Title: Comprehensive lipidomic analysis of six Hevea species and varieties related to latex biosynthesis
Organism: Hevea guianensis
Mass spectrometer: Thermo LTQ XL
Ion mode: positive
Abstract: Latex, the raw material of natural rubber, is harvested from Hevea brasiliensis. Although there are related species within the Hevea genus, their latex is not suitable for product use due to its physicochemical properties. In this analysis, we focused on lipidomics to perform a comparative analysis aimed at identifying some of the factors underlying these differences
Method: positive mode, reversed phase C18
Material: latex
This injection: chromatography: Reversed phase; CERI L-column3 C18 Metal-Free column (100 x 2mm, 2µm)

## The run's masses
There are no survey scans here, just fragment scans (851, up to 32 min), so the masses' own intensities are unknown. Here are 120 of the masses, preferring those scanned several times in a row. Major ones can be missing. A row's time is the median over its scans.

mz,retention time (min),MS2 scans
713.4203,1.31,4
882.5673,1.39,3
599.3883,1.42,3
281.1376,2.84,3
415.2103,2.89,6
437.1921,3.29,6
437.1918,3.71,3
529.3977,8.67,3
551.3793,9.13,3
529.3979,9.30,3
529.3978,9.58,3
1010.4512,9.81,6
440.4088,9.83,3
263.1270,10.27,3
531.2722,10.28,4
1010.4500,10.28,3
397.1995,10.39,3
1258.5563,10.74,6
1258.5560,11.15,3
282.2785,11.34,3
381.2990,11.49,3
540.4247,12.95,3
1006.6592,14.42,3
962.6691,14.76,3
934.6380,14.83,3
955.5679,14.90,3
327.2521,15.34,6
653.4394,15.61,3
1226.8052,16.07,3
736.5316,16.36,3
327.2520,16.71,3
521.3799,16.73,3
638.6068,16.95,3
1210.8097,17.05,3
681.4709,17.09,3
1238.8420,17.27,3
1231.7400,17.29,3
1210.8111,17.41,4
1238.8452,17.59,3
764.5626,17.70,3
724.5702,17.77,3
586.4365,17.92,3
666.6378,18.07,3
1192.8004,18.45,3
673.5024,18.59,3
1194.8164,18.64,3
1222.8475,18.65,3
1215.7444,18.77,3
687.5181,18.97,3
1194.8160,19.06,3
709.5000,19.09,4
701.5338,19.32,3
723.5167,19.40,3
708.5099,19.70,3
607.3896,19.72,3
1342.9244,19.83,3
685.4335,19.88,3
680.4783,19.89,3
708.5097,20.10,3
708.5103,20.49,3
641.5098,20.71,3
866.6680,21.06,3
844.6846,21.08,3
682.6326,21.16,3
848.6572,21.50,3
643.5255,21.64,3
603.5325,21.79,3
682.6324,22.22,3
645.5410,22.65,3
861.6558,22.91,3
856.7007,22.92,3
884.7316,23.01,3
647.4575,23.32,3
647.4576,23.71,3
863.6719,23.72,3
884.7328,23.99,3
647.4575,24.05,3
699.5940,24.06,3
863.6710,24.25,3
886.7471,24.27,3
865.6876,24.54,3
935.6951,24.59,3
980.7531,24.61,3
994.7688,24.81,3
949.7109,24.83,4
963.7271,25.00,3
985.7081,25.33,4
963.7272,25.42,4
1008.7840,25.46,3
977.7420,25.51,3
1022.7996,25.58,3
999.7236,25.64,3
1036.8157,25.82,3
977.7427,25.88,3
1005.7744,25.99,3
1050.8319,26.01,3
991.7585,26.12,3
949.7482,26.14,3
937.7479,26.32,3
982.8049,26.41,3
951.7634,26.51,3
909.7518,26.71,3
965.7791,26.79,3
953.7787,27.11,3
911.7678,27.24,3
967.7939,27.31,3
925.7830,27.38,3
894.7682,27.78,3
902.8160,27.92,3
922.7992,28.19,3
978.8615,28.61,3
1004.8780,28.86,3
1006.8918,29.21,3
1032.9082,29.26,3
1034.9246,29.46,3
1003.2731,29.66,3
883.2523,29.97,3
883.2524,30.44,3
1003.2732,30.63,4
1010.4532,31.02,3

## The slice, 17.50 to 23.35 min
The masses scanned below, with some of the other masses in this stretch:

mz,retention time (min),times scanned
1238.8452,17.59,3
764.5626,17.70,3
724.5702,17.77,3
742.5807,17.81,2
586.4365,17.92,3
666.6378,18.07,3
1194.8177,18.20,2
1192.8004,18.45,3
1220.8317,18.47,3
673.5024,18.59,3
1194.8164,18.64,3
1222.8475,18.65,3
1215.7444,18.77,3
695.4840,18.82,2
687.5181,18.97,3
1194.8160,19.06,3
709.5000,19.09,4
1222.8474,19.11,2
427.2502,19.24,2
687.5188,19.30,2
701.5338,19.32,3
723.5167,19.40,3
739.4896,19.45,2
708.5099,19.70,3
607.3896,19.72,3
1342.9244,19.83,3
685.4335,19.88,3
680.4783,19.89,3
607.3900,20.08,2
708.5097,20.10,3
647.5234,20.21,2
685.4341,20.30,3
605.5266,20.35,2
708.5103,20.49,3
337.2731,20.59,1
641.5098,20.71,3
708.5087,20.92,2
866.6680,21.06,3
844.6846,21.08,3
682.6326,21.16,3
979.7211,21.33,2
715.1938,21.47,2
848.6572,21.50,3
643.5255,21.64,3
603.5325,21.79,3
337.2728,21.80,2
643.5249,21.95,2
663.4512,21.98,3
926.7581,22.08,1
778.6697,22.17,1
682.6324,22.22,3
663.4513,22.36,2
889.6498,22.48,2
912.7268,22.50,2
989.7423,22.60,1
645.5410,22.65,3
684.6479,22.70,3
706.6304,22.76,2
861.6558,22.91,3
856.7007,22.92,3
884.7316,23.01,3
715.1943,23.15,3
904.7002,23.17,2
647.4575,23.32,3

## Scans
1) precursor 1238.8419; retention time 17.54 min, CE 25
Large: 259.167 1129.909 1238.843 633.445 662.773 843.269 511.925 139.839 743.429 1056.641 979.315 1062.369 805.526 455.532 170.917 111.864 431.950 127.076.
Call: Tentative composition C63H113N11NaO12+. Much of the strong signal is not assigned to this ion.

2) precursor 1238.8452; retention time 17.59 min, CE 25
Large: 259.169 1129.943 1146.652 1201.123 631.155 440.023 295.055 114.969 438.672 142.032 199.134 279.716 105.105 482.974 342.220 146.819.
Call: Tentative composition C63H113N11NaO12+. Much of the strong signal is not assigned to this ion.

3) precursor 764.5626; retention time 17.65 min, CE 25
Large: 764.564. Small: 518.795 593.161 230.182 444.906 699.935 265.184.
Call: Tentative composition C42H79NNaO9+. This ion alone may not settle the call.

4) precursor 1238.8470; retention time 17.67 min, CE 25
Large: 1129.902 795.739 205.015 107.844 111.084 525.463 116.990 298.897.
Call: The ion is C63H113N11NaO12+. This scan alone may not settle the call. Much of the strong signal is not assigned to this ion.

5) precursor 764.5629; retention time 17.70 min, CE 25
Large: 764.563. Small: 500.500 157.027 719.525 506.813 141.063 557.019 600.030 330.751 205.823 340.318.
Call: Tentative composition C42H79NNaO9+. This ion alone may not settle the call.

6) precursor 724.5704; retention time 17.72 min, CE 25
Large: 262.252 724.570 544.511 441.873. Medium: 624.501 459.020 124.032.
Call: The ion is C42H78NO8+. This scan alone may not settle the call.

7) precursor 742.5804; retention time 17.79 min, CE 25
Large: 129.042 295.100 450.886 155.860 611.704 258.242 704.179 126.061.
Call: Tentative composition C42H80NO9+. This ion alone may not settle the call. Much of the strong signal is not assigned to this ion.

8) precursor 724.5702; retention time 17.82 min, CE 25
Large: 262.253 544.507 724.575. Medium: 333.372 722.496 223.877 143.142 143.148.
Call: Losses from the precursor: C6H12O6 to 544.507.

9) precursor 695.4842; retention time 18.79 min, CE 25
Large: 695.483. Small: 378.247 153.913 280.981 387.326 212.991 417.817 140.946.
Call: The ion is C41H68NaO7+. This ion alone may not settle the call.

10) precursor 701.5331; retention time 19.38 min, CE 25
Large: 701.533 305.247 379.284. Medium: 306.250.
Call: Likely formula C43H72O7 ([M+H]+, ion C43H73O7+). Confidence 0.98. Likely class: Glycerolipids.
Peak assignments:
m/z 701.533 C43H73O7+ (precursor)
m/z 305.247 C20H33O2+
Ranked candidates for C43H72O7 [M+H]+:
CCCCCc1oc(CCCCCCCCC(=O)OCC(CO)OC(=O)CCCCCCCCc2oc(CCCCC)c(C)c2C)c(C)c1C: 0.19
CCCCCc1oc(CCCCCCCCC(=O)OCC(CO)OC(=O)CCCCCCCCCCc2oc(CCC)c(C)c2C)c(C)c1C: 0.05
CCCCCc1oc(CCCCCCCCC(=O)OC(CO)COC(=O)CCCCCCCCCCc2oc(CCC)c(C)c2C)c(C)c1C: 0.04
something else: 0.72

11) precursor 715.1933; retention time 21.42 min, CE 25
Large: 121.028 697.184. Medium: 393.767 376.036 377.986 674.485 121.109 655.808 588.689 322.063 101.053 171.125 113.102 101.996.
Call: Tentative formulas, best first: C28H40KN2O17+ 0.36.

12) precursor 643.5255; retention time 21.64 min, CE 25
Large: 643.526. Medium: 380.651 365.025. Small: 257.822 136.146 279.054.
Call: Tentative composition C39H72NaO5+. This scan alone may not settle the call.

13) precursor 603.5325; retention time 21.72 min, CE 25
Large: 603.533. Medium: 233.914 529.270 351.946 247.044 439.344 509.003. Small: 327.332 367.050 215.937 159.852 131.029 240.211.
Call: The ion is C39H71O4+. This scan alone may not settle the call.

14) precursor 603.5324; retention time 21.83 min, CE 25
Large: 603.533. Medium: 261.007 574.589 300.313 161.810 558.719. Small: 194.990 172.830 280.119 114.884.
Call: Tentative composition C39H71O4+. This scan alone may not settle the call.

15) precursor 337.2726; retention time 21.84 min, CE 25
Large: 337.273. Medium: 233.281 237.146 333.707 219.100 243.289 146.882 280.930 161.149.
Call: The ion is C21H37O3+. This scan alone may not settle the call.

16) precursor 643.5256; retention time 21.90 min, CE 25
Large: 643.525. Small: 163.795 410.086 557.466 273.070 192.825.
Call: The ion is C39H72NaO5+. This ion alone may not settle the call.

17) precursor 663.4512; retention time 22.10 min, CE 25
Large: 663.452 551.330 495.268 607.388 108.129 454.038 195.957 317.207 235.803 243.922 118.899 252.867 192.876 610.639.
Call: The ion is C42H64O4P+. This scan alone may not settle the call.

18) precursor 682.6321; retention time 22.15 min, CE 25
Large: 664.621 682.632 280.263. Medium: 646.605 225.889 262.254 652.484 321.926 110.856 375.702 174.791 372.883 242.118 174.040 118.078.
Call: Likely formula C42H83NO5 ([M+H]+, ion C42H84NO5+). Confidence 0.93. Likely class: Sphingolipids. This scan alone may not settle the call.
Peak assignments:
m/z 682.632 C42H84NO5+ (precursor)
m/z 664.621 C42H82NO4+ loss of H2O

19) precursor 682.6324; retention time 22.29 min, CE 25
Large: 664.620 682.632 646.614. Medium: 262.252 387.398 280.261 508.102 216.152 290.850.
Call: Likely formula C42H83NO5 ([M+H]+, ion C42H84NO5+). Confidence 0.93. Likely class: Sphingolipids. This scan alone may not settle the call.
Peak assignments:
m/z 682.632 C42H84NO5+ (precursor)
m/z 664.620 C42H82NO4+ loss of H2O
m/z 280.261 C18H34NO+
m/z 262.252 C18H32N+

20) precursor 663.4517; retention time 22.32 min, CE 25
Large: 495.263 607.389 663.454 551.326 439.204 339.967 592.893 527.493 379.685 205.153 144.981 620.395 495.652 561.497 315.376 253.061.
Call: [M+H]+ of C42H63O4P; a weak lead is Tris(2,4-di-tert-butylphenyl)phosphate, CC(C)(C)c1ccc(OP(=O)(Oc2ccc(C(C)(C)C)cc2C(C)(C)C)Oc2ccc(C(C)(C)C)cc2C(C)(C)C)c(C(C)(C)C)c1 or something close to it. Confidence 0.53.
Peak assignments:
m/z 663.454 C42H64O4P+ (precursor)
m/z 620.395 C39H57O4P+•
m/z 607.389 C38H56O4P+ loss of C4H8
m/z 551.326 C34H48O4P+
m/z 495.263 C30H40O4P+
m/z 253.061 C12H14O4P+
Ranked candidates for C42H63O4P [M+H]+:
Tris(2,4-di-tert-butylphenyl)phosphate, CC(C)(C)c1ccc(OP(=O)(Oc2ccc(C(C)(C)C)cc2C(C)(C)C)Oc2ccc(C(C)(C)C)cc2C(C)(C)C)c(C(C)(C)C)c1: 0.38
something else: 0.62

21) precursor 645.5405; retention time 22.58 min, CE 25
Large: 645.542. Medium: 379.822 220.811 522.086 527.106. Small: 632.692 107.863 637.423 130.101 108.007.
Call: Tentative composition C39H74NaO5+. This ion alone may not settle the call.

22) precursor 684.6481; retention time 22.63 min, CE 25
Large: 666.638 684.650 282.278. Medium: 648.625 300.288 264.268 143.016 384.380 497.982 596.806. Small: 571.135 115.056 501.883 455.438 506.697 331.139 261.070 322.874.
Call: Tentatively the lipid Cer 42:0;O4 (C42H85NO5, [M+H]+). Confidence 0.54.
Peak assignments:
m/z 684.650 C42H86NO5+ (precursor)
m/z 666.638 C42H84NO4+ loss of H2O
m/z 648.625 C42H82NO3+ loss of 2 H2O
m/z 300.288 C18H38NO2+
m/z 282.278 C18H36NO+
m/z 264.268 C18H34N+

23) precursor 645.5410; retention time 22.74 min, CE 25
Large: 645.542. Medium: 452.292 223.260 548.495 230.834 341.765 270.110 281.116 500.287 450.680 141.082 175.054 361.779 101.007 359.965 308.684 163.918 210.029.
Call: Tentative composition C39H74NaO5+. This ion alone may not settle the call.

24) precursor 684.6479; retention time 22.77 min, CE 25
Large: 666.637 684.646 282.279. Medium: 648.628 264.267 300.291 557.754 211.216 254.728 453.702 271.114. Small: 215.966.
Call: Tentatively the lipid Cer 42:0;O4 (C42H85NO5, [M+H]+). Confidence 0.55.
Peak assignments:
m/z 684.646 C42H86NO5+ (precursor)
m/z 666.637 C42H84NO4+ loss of H2O
m/z 264.267 C18H34N+

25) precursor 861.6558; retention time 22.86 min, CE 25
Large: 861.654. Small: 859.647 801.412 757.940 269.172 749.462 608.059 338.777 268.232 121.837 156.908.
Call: Tentative composition C53H90NaO7+. This ion alone may not settle the call.

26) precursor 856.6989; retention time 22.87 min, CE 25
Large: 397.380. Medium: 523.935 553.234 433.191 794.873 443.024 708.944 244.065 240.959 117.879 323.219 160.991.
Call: [M+NH4]+ of C53H90O7; a weak lead is CCCCCCC=CCC=CCCCCCCC(=O)OCC1OC(OC2CCC3(C)C(=CCC4C3CCC3(C)C(C(C)CCC(CC)C(C)C)CCC43)C2)C(O)C(O)C1O or something close to it. Confidence 0.52. Likely class: Steroids and steroid derivatives. This scan alone may not settle the call.
Peak assignments:
m/z 397.380 C29H49+

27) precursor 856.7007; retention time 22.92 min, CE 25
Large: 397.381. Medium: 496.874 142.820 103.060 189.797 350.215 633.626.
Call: [M+NH4]+ of C53H90O7; a weak lead is CCCCCC=CCC=CCCCCCCCC(=O)OCC1OC(OC2CCC3(C)C(=CCC4C3CCC3(C)C(C(C)CCC(CC)C(C)C)CCC43)C2)C(O)C(O)C1O or something close to it. Confidence 0.63.
Peak assignments:
m/z 397.381 C29H49+
m/z 350.215 C16H32NO7+
Ranked candidates for C53H90O7 [M+NH4]+:
CCCCCC=CCC=CCCCCCCCC(=O)OCC1OC(OC2CCC3(C)C(=CCC4C3CCC3(C)C(C(C)CCC(CC)C(C)C)CCC43)C2)C(O)C(O)C1O: 0.20
CCCCCCCCCC=CCCCCCCCC(=O)OCC1OC(OC2CCC3(C)C(=CCC4C3CCC3(C)C(C(C)C=CC(C)C(C)C)CCC43)C2)C(O)C(O)C1O: 0.10
CCCCCCC=CCC=CCCCCCCC(=O)OCC1OC(OC2CCC3(C)C(=CCC4C3CCC3(C)C(C(C)CCC(CC)C(C)C)CCC43)C2)C(O)C(O)C1O: 0.08
CCCCCCC=CCC=CCCCCCCCC(=O)OCC1OC(OC2CCC3(C)C(=CCC4C3CCC3(C)C(C(C)CCC(C)C(C)C)CCC43)C2)C(O)C(O)C1O: 0.08
Isofucosterol 3-O-[6-O-(9-Octadecenoyl)-b-glucopyranoside], CC=C(CCC(C)C1CCC2C3CC=C4CC(OC5OC(COC(=O)CCCCCCCC=CCCCCCCCC)C(O)C(O)C5O)CCC4(C)C3CCC12C)C(C)C: 0.03
something else: 0.51

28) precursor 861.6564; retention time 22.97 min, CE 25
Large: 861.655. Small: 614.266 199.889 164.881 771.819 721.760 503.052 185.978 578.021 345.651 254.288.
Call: Comes out with scan 26, and together they fit one molecule, C53H90O7, as [M+NH4]+ there and [M+Na]+ here. The ion is then C53H90NaO7+.

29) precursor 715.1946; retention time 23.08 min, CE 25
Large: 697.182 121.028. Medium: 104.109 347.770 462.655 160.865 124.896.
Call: Losses from the precursor: H2O to 697.182. Tentative formulas, best first: C28H40KN2O17+ 0.74; C33H35N2O16+ 0.20. If right, neutral C28H40N2O17, [M+K]+. Under C28H40KN2O17+: assigned product ions: 697.182 C28H38KN2O16+, 121.028 C7H5O2+.

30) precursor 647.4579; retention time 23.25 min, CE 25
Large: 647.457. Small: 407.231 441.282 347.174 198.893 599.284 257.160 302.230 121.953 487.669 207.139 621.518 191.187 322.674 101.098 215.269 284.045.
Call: Tentative composition C42H64O3P+. This scan alone may not settle the call.

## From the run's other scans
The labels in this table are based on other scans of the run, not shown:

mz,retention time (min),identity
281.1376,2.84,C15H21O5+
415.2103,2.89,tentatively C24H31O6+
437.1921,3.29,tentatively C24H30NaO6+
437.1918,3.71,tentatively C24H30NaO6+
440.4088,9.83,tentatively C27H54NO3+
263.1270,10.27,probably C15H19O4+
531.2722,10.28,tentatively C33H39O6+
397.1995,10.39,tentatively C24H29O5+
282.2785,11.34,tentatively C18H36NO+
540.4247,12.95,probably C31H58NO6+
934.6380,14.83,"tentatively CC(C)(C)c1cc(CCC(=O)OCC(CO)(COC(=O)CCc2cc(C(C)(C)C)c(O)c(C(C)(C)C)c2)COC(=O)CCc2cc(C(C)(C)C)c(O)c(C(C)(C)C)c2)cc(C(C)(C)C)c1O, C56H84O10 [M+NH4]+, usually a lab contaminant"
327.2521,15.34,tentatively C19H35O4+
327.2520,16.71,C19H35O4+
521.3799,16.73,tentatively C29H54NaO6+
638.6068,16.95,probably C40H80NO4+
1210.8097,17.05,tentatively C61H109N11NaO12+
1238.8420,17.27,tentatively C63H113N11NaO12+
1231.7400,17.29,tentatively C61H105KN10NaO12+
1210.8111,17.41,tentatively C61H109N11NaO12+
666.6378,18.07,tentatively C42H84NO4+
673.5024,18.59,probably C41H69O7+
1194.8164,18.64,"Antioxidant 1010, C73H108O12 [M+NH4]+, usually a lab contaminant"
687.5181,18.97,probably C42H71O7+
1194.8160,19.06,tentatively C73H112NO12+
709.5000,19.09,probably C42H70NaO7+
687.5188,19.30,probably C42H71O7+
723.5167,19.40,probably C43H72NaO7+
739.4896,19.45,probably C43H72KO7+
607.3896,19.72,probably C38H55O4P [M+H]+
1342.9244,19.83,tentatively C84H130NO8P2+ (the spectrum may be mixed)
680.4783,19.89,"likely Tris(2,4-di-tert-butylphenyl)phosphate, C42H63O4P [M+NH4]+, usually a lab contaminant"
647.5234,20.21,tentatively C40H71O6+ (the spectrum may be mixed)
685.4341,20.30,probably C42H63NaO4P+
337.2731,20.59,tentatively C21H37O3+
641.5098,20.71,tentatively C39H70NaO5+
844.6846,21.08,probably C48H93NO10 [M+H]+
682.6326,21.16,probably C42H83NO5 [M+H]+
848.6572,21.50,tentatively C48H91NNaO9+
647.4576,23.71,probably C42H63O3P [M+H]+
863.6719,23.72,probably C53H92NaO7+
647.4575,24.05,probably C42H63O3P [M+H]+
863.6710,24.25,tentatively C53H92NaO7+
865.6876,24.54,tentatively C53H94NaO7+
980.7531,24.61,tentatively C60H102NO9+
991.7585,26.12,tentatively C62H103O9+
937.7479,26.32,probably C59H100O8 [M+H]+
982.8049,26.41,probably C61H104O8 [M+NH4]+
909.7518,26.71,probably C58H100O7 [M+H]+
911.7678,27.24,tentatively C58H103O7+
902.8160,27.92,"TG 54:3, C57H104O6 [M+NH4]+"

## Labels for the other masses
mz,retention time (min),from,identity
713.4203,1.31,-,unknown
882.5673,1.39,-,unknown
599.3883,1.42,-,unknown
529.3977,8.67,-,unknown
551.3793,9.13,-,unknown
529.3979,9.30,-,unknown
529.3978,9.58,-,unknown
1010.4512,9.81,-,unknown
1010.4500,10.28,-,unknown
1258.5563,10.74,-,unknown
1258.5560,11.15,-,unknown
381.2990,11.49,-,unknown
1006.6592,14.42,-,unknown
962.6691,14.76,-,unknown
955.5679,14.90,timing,"probably [M+K]+ of the molecule that gives 934.6380 (C56H84O10), usually a lab contaminant"
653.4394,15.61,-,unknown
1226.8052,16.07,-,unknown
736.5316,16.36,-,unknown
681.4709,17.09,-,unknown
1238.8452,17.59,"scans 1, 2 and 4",tentatively C63H113N11NaO12+ (the spectrum may be mixed)
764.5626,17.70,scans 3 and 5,tentatively C42H79NNaO9+
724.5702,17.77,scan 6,probably C42H78NO8+
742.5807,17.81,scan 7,tentatively C42H80NO9+ (the spectrum may be mixed)
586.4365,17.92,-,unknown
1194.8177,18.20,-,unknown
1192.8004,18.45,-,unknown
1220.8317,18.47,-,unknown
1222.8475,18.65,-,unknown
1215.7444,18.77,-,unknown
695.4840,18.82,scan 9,probably C41H68NaO7+
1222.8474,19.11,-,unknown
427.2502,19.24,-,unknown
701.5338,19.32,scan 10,probably C43H72O7 [M+H]+
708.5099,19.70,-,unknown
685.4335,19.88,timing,"probably [M+Na]+ of the molecule that gives 680.4783 (likely Tris(2,4-di-tert-butylphenyl)phosphate), usually a lab contaminant"
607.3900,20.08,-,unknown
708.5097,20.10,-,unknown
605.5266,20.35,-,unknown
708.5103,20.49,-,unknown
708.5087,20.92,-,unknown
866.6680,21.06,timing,probably [M+Na]+ of the molecule that gives 844.6846 (C48H93NO10)
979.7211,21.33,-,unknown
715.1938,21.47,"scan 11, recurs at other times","unknown (perhaps background, or a peak's tail)"
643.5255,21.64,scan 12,tentatively C39H72NaO5+
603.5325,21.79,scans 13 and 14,probably C39H71O4+
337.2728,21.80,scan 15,probably C21H37O3+
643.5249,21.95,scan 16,probably C39H72NaO5+
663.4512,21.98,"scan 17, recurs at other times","probably C42H64O4P+ (perhaps background, or a peak's tail)"
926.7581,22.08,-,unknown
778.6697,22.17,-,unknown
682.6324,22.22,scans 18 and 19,probably C42H83NO5 [M+H]+
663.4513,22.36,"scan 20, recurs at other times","tentatively Tris(2,4-di-tert-butylphenyl)phosphate or an isomer, C42H63O4P [M+H]+, usually a lab contaminant (perhaps background, or a peak's tail)"
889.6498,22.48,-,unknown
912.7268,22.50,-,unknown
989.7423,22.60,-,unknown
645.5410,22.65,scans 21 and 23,tentatively C39H74NaO5+
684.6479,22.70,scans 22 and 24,"tentatively Cer 42:0;O4, C42H85NO5 [M+H]+"
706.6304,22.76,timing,probably [M+Na]+ of the molecule that gives 684.6479 (tentatively Cer 42:0;O4)
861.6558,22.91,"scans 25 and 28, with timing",probably [M+Na]+ of the molecule that gives 856.7007 (C53H90O7)
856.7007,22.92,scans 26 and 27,"tentatively CCCCCCC=CCC=CCCCCCCC(=O)OCC1OC(OC2CCC3(C)C(=CCC4C3CCC3(C)C(C(C)CCC(CC)C(C)C)CCC43)C2)C(O)C(O)C1O or an isomer, C53H90O7 [M+NH4]+"
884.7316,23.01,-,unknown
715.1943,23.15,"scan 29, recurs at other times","unknown (perhaps background, or a peak's tail)"
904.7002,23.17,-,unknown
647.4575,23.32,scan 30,tentatively C42H64O3P+
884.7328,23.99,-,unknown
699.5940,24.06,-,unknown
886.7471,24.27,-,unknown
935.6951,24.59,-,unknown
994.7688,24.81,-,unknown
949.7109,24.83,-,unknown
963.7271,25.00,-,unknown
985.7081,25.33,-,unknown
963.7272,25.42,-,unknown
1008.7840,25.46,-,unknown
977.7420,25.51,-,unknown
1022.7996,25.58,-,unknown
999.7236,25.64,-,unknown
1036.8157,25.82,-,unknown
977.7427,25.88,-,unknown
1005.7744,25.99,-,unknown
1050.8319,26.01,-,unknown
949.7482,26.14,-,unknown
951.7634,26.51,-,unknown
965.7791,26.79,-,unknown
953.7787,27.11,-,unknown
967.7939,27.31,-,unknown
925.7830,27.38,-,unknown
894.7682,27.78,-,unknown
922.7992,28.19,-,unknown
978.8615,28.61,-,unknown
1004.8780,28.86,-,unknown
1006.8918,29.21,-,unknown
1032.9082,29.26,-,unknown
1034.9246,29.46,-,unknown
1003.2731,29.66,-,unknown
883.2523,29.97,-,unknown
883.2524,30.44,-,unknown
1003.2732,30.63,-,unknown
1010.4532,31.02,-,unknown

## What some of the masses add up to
- At 14.83 min, 2 masses probably come from one molecule, tentatively CC(C)(C)c1cc(CCC(=O)OCC(CO)(COC(=O)CCc2cc(C(C)(C)C)c(O)c(C(C)(C)C)c2)COC(=O)CCc2cc(C(C)(C)C)c(O)c(C(C)(C)C)c2)cc(C(C)(C)C)c1O (C56H84O10), usually a lab contaminant: 934.6380 [M+NH4]+ and 955.5679 [M+K]+.
- At 19.89 min, 2 masses probably come from one molecule, likely Tris(2,4-di-tert-butylphenyl)phosphate (C42H63O4P), usually a lab contaminant: 680.4783 [M+NH4]+ and 685.4335 [M+Na]+.
- At 21.08 min, 2 masses probably come from one molecule, C48H93NO10: 844.6846 [M+H]+ and 866.6680 [M+Na]+.
- At 22.70 min, 2 masses probably come from one molecule, tentatively Cer 42:0;O4 (C42H85NO5): 684.6479 [M+H]+ and 706.6304 [M+Na]+.
- At 22.92 min, 2 masses probably come from one molecule, tentatively CCCCCCC=CCC=CCCCCCCC(=O)OCC1OC(OC2CCC3(C)C(=CCC4C3CCC3(C)C(C(C)CCC(CC)C(C)C)CCC43)C2)C(O)C(O)C1O or an isomer (C53H90O7): 856.7007 [M+NH4]+ and 861.6558 [M+Na]+.